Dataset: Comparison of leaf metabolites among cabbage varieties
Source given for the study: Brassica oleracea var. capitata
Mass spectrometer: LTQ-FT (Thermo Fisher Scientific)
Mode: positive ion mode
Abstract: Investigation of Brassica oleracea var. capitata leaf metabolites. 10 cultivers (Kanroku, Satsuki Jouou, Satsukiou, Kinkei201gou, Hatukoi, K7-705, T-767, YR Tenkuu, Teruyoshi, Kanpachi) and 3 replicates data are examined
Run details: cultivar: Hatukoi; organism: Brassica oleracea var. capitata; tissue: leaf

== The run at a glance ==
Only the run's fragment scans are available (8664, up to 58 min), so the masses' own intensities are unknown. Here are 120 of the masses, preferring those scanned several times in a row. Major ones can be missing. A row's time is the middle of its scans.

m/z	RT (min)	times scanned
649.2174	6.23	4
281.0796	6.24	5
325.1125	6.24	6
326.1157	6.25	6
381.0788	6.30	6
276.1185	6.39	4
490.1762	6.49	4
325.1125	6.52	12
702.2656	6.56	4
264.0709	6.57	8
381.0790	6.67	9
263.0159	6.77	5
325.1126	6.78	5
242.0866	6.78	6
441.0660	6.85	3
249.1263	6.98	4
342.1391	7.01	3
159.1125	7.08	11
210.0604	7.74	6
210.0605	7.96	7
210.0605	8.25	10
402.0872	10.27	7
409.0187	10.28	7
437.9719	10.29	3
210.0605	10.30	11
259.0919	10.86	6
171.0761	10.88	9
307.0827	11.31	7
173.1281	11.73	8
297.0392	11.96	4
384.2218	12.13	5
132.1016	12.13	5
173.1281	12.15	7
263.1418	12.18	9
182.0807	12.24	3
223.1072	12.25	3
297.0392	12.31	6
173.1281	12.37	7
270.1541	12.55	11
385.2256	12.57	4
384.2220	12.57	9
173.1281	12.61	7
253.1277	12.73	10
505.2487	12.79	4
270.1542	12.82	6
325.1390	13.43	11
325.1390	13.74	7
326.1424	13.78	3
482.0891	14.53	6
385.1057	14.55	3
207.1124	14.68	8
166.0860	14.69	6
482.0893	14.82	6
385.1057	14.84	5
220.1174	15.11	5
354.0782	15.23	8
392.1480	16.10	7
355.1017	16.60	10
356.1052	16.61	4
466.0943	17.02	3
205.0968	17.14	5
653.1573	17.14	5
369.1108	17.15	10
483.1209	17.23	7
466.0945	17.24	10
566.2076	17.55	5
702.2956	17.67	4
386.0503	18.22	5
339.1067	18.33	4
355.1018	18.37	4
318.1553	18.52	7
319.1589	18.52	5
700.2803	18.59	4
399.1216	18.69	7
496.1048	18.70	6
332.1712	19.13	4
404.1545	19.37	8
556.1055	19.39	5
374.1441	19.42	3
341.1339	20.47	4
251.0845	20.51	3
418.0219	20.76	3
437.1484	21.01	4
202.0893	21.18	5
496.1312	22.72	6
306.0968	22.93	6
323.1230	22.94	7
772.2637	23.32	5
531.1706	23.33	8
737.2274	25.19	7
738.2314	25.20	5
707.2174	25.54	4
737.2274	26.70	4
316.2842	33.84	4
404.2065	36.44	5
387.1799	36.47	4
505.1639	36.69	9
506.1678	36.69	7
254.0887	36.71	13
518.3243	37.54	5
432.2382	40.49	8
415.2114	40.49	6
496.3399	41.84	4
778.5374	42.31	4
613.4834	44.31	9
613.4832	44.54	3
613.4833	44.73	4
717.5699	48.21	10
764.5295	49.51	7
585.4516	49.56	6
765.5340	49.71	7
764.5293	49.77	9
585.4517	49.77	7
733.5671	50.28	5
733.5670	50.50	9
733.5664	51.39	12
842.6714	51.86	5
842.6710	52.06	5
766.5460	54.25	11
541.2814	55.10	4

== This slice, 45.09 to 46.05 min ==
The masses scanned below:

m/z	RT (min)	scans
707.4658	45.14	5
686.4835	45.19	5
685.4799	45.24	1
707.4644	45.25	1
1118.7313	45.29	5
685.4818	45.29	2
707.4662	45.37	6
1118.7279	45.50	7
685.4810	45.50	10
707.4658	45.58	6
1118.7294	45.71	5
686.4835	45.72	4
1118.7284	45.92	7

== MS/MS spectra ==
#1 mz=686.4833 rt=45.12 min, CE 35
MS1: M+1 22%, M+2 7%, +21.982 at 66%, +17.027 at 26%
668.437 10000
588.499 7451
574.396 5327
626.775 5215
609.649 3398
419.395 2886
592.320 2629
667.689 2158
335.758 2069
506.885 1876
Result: Tentative composition C38H70O8P+. The selected precursor is its M+1 isotope peak.

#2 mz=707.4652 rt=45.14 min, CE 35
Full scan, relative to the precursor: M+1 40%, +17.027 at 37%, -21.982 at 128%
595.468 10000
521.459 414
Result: A weak lead: PA 35:3, C38H69O8P, [M+Na]+. Another ion of the same compound would help confirm this.

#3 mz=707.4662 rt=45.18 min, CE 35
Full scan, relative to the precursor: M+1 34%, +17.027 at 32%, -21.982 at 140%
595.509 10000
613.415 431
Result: Tentative composition C38H69NaO8P+. Another ion of the same compound would help confirm this. Some main peaks are unassigned, so the spectrum may be mixed.

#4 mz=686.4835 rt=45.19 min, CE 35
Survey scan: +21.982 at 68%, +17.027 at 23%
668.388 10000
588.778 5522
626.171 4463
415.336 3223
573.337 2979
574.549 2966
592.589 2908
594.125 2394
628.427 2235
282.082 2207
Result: Tentative composition C38H70O8P+. The selected precursor is its M+1 isotope peak.

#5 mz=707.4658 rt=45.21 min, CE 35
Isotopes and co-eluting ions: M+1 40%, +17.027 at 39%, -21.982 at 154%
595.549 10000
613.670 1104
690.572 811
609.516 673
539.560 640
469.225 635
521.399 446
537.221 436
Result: Tentative composition C38H69NaO8P+. Another ion of the same compound would help confirm this. Some main peaks are unassigned, so the spectrum may be mixed.

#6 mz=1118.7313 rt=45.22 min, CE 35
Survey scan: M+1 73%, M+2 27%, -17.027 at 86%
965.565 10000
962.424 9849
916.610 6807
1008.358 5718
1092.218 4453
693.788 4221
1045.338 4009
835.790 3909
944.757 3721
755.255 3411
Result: Tentative composition C60H96N9O11+. Another ion of the same compound would help confirm this. Some main peaks are unassigned, so the spectrum may be mixed.

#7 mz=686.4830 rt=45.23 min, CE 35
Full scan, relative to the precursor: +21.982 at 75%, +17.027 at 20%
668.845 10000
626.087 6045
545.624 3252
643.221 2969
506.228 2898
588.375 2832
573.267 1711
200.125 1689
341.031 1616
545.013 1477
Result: Tentative composition C38H70O8P+. The selected precursor is its M+1 isotope peak.

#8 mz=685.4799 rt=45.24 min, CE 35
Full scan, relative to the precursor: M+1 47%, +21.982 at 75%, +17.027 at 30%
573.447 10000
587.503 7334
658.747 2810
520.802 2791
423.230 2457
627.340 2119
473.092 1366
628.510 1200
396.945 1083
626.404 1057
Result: Tentative composition C38H70O8P+. This scan alone may not settle the call.
Assigned peaks:
  587.503 = C38H67O4+

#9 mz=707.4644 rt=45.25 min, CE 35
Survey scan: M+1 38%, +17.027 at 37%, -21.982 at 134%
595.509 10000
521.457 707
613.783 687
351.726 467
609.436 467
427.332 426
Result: Tentative composition C38H69NaO8P+. Another ion of the same compound would help confirm this. Some main peaks are unassigned, so the spectrum may be mixed.

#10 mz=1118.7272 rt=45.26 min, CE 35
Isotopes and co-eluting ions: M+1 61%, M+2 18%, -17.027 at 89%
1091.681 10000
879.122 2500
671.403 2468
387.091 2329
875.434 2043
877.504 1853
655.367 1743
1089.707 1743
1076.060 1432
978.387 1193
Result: Tentative composition C60H96N9O11+. Another ion of the same compound would help confirm this. Some main peaks are unassigned, so the spectrum may be mixed.

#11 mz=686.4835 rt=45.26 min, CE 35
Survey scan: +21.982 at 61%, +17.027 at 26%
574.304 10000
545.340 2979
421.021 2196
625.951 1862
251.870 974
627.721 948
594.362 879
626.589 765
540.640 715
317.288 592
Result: Tentative composition C38H70O8P+. The selected precursor is its M+1 isotope peak.

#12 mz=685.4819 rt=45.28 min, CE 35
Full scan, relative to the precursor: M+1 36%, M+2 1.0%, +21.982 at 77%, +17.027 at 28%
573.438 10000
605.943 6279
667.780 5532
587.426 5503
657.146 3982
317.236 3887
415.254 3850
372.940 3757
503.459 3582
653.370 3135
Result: Tentative composition C38H70O8P+. This scan alone may not settle the call. Some main peaks are unassigned, so the spectrum may be mixed.

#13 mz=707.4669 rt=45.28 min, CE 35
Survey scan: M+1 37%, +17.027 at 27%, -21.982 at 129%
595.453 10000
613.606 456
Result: Tentative composition C38H69NaO8P+. Another ion of the same compound would help confirm this.

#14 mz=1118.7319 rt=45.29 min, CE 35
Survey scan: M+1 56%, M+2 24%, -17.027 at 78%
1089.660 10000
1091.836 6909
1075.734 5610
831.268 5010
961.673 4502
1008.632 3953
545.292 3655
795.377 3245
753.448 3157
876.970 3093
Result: Tentative composition C60H96N9O11+. Another ion of the same compound would help confirm this. Some main peaks are unassigned, so the spectrum may be mixed.

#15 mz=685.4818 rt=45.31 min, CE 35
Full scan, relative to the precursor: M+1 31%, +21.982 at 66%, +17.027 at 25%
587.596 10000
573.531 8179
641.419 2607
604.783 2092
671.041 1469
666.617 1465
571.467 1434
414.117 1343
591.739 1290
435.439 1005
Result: Tentative composition C38H70O8P+. This scan alone may not settle the call. Some main peaks are unassigned, so the spectrum may be mixed.

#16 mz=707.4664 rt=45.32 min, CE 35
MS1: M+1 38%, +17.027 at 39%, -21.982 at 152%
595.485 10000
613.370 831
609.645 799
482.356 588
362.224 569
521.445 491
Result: A weak lead: PA 35:3, C38H69O8P, [M+Na]+. Another ion of the same compound would help confirm this.

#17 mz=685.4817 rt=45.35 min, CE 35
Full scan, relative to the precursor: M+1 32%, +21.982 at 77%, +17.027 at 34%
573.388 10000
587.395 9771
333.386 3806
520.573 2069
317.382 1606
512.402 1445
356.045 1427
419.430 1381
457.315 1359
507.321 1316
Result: Tentative composition C38H70O8P+. This scan alone may not settle the call. Some main peaks are unassigned, so the spectrum may be mixed.

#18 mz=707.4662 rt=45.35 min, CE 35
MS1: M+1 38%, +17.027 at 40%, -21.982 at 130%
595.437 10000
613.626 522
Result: A weak lead: PA 35:3, C38H69O8P, [M+Na]+. Another ion of the same compound would help confirm this.

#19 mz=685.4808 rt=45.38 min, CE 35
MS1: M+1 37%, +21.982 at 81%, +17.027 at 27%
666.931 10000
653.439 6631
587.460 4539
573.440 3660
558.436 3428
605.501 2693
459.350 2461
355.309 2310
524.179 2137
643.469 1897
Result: Tentative composition C38H70O8P+. This scan alone may not settle the call.

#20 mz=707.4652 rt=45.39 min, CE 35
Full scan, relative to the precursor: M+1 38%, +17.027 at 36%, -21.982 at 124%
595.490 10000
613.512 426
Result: Tentative composition C38H69NaO8P+. Another ion of the same compound would help confirm this.

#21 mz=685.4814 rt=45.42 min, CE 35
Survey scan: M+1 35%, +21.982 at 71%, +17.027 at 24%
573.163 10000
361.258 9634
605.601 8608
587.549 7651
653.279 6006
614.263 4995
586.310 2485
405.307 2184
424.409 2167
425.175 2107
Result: Tentative composition C38H70O8P+. This scan alone may not settle the call. Some main peaks are unassigned, so the spectrum may be mixed.

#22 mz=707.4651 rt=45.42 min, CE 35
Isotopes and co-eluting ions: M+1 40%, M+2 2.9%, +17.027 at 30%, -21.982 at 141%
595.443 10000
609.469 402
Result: A weak lead: PA 35:3, C38H69O8P, [M+Na]+. Another ion of the same compound would help confirm this.

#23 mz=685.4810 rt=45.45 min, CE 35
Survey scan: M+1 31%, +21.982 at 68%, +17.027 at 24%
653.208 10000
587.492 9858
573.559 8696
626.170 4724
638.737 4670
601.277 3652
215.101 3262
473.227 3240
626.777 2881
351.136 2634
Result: Tentative composition C38H70O8P+. This scan alone may not settle the call. Some main peaks are unassigned, so the spectrum may be mixed.

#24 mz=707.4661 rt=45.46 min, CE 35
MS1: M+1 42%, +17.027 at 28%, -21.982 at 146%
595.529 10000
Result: Tentative composition C38H69NaO8P+. Another ion of the same compound would help confirm this. Some main peaks are unassigned, so the spectrum may be mixed.

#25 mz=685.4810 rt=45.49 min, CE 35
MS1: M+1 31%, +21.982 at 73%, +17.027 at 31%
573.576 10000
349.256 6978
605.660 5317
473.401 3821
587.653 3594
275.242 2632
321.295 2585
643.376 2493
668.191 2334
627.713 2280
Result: Tentative composition C38H70O8P+. This scan alone may not settle the call. Some main peaks are unassigned, so the spectrum may be mixed.

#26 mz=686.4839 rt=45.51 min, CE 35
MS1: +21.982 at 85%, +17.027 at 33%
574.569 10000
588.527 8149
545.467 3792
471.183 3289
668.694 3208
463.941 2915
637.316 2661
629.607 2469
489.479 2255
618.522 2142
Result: Tentative composition C38H70O8P+. The selected precursor is its M+1 isotope peak.

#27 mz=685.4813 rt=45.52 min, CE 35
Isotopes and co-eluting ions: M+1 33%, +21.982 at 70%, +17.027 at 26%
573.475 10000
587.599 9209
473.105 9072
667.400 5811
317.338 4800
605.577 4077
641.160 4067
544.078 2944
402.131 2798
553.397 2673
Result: Tentative composition C38H70O8P+. This scan alone may not settle the call. Some main peaks are unassigned, so the spectrum may be mixed.

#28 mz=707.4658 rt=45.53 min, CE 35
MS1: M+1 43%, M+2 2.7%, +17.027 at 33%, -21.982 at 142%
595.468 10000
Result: A weak lead: PA 35:3, C38H69O8P, [M+Na]+. Another ion of the same compound would help confirm this.

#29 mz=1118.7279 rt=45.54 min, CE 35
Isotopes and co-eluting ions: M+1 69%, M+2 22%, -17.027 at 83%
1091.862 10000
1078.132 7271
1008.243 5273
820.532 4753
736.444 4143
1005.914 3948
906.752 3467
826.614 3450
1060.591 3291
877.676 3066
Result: Tentative composition C60H96N9O11+. Another ion of the same compound would help confirm this. Some main peaks are unassigned, so the spectrum may be mixed.

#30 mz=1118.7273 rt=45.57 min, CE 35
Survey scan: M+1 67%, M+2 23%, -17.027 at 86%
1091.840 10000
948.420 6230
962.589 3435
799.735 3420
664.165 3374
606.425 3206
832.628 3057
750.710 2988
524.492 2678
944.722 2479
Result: Tentative composition C60H96N9O11+. Another ion of the same compound would help confirm this. Some main peaks are unassigned, so the spectrum may be mixed.

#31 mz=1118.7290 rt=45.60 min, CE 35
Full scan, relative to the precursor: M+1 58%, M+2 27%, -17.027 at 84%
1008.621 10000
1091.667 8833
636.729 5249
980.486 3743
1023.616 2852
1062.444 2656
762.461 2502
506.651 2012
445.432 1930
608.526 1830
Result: Tentative composition C60H96N9O11+. Another ion of the same compound would help confirm this. Some main peaks are unassigned, so the spectrum may be mixed.

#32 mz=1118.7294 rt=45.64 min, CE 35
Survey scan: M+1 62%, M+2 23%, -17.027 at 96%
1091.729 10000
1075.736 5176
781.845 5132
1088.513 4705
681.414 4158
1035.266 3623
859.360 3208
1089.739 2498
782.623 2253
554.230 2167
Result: Tentative composition C60H96N9O11+. Another ion of the same compound would help confirm this. Some main peaks are unassigned, so the spectrum may be mixed.

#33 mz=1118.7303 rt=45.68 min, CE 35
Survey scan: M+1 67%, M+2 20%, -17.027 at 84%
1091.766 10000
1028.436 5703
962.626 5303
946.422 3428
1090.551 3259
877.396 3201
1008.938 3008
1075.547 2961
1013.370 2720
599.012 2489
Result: Tentative composition C60H96N9O11+. Another ion of the same compound would help confirm this. Some main peaks are unassigned, so the spectrum may be mixed.

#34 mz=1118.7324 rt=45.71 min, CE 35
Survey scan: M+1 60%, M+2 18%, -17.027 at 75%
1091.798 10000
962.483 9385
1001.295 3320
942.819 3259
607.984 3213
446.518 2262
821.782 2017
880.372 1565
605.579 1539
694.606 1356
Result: Tentative composition C60H96N9O11+. Another ion of the same compound would help confirm this. Some main peaks are unassigned, so the spectrum may be mixed.

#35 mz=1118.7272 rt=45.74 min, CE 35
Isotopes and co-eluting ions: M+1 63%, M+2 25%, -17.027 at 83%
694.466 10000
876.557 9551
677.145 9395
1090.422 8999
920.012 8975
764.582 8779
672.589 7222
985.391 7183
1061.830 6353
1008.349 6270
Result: Tentative composition C60H96N9O11+. Another ion of the same compound would help confirm this. Some main peaks are unassigned, so the spectrum may be mixed.

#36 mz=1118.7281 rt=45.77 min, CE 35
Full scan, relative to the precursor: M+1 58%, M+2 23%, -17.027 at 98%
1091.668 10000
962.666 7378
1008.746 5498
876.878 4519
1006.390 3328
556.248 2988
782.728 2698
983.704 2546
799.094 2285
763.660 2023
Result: Tentative composition C60H96N9O11+. Another ion of the same compound would help confirm this. Some main peaks are unassigned, so the spectrum may be mixed.

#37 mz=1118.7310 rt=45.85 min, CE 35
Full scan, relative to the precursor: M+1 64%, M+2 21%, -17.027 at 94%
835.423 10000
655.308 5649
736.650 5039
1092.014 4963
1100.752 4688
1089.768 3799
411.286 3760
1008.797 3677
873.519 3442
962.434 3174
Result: Tentative composition C60H96N9O11+. Another ion of the same compound would help confirm this.

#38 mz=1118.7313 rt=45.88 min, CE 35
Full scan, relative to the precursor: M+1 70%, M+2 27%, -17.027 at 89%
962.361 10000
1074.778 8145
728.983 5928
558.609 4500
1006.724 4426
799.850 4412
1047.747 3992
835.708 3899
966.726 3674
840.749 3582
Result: Tentative composition C60H96N9O11+. Another ion of the same compound would help confirm this. Some main peaks are unassigned, so the spectrum may be mixed.

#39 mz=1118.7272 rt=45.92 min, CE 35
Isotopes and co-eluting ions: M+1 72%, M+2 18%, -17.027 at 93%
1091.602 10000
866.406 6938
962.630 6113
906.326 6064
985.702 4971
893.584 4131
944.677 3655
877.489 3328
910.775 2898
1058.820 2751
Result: Tentative composition C60H96N9O11+. Another ion of the same compound would help confirm this.

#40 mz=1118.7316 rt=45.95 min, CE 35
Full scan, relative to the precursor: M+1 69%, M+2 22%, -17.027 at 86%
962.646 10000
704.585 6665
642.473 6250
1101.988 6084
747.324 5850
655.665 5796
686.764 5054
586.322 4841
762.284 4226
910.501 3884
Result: Tentative composition C60H96N9O11+. Another ion of the same compound would help confirm this.
Assigned peaks:
  747.324 = C39H47N4O11+
  910.501 = C45H68N9O11+

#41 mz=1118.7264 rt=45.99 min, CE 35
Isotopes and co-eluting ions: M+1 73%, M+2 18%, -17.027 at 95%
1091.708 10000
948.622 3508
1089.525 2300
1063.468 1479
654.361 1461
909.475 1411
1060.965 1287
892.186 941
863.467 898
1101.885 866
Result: Tentative composition C60H96N9O11+. Another ion of the same compound would help confirm this.
Assigned peaks:
  863.467 = C44H63N8O10+
  1091.708 = C59H95N8O11+

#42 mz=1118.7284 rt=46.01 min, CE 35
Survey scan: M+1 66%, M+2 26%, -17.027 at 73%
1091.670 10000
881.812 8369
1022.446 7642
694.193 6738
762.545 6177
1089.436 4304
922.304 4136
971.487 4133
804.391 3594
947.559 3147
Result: Tentative composition C60H96N9O11+. Another ion of the same compound would help confirm this. Some main peaks are unassigned, so the spectrum may be mixed.

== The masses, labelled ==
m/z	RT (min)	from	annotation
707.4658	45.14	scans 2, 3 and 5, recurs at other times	tentatively PA 35:3, C38H69O8P [M+Na]+ (perhaps background, or a peak's tail)
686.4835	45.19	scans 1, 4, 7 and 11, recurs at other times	perhaps an isotope peak of C38H70O8P+ (perhaps background, or a peak's tail)
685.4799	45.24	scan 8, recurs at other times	tentatively C38H70O8P+ (perhaps background, or a peak's tail)
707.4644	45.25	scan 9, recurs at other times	tentatively C38H69NaO8P+ (the spectrum may be mixed) (perhaps background, or a peak's tail)
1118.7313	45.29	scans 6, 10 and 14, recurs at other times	tentatively C60H96N9O11+ (the spectrum may be mixed) (perhaps background, or a peak's tail)
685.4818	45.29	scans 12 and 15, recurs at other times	tentatively C38H70O8P+ (the spectrum may be mixed) (perhaps background, or a peak's tail)
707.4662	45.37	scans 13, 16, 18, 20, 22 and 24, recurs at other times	tentatively PA 35:3, C38H69O8P [M+Na]+ (perhaps background, or a peak's tail)
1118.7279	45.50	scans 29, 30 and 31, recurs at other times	tentatively C60H96N9O11+ (the spectrum may be mixed) (perhaps background, or a peak's tail)
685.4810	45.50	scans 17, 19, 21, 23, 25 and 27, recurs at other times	tentatively C38H70O8P+ (the spectrum may be mixed) (perhaps background, or a peak's tail)
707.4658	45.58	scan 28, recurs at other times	tentatively PA 35:3, C38H69O8P [M+Na]+ (perhaps background, or a peak's tail)
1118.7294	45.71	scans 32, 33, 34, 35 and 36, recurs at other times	tentatively C60H96N9O11+ (the spectrum may be mixed) (perhaps background, or a peak's tail)
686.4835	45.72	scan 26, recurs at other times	perhaps an isotope peak of C38H70O8P+ (perhaps background, or a peak's tail)
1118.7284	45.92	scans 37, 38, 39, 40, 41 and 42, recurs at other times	tentatively C60H96N9O11+ (perhaps background, or a peak's tail)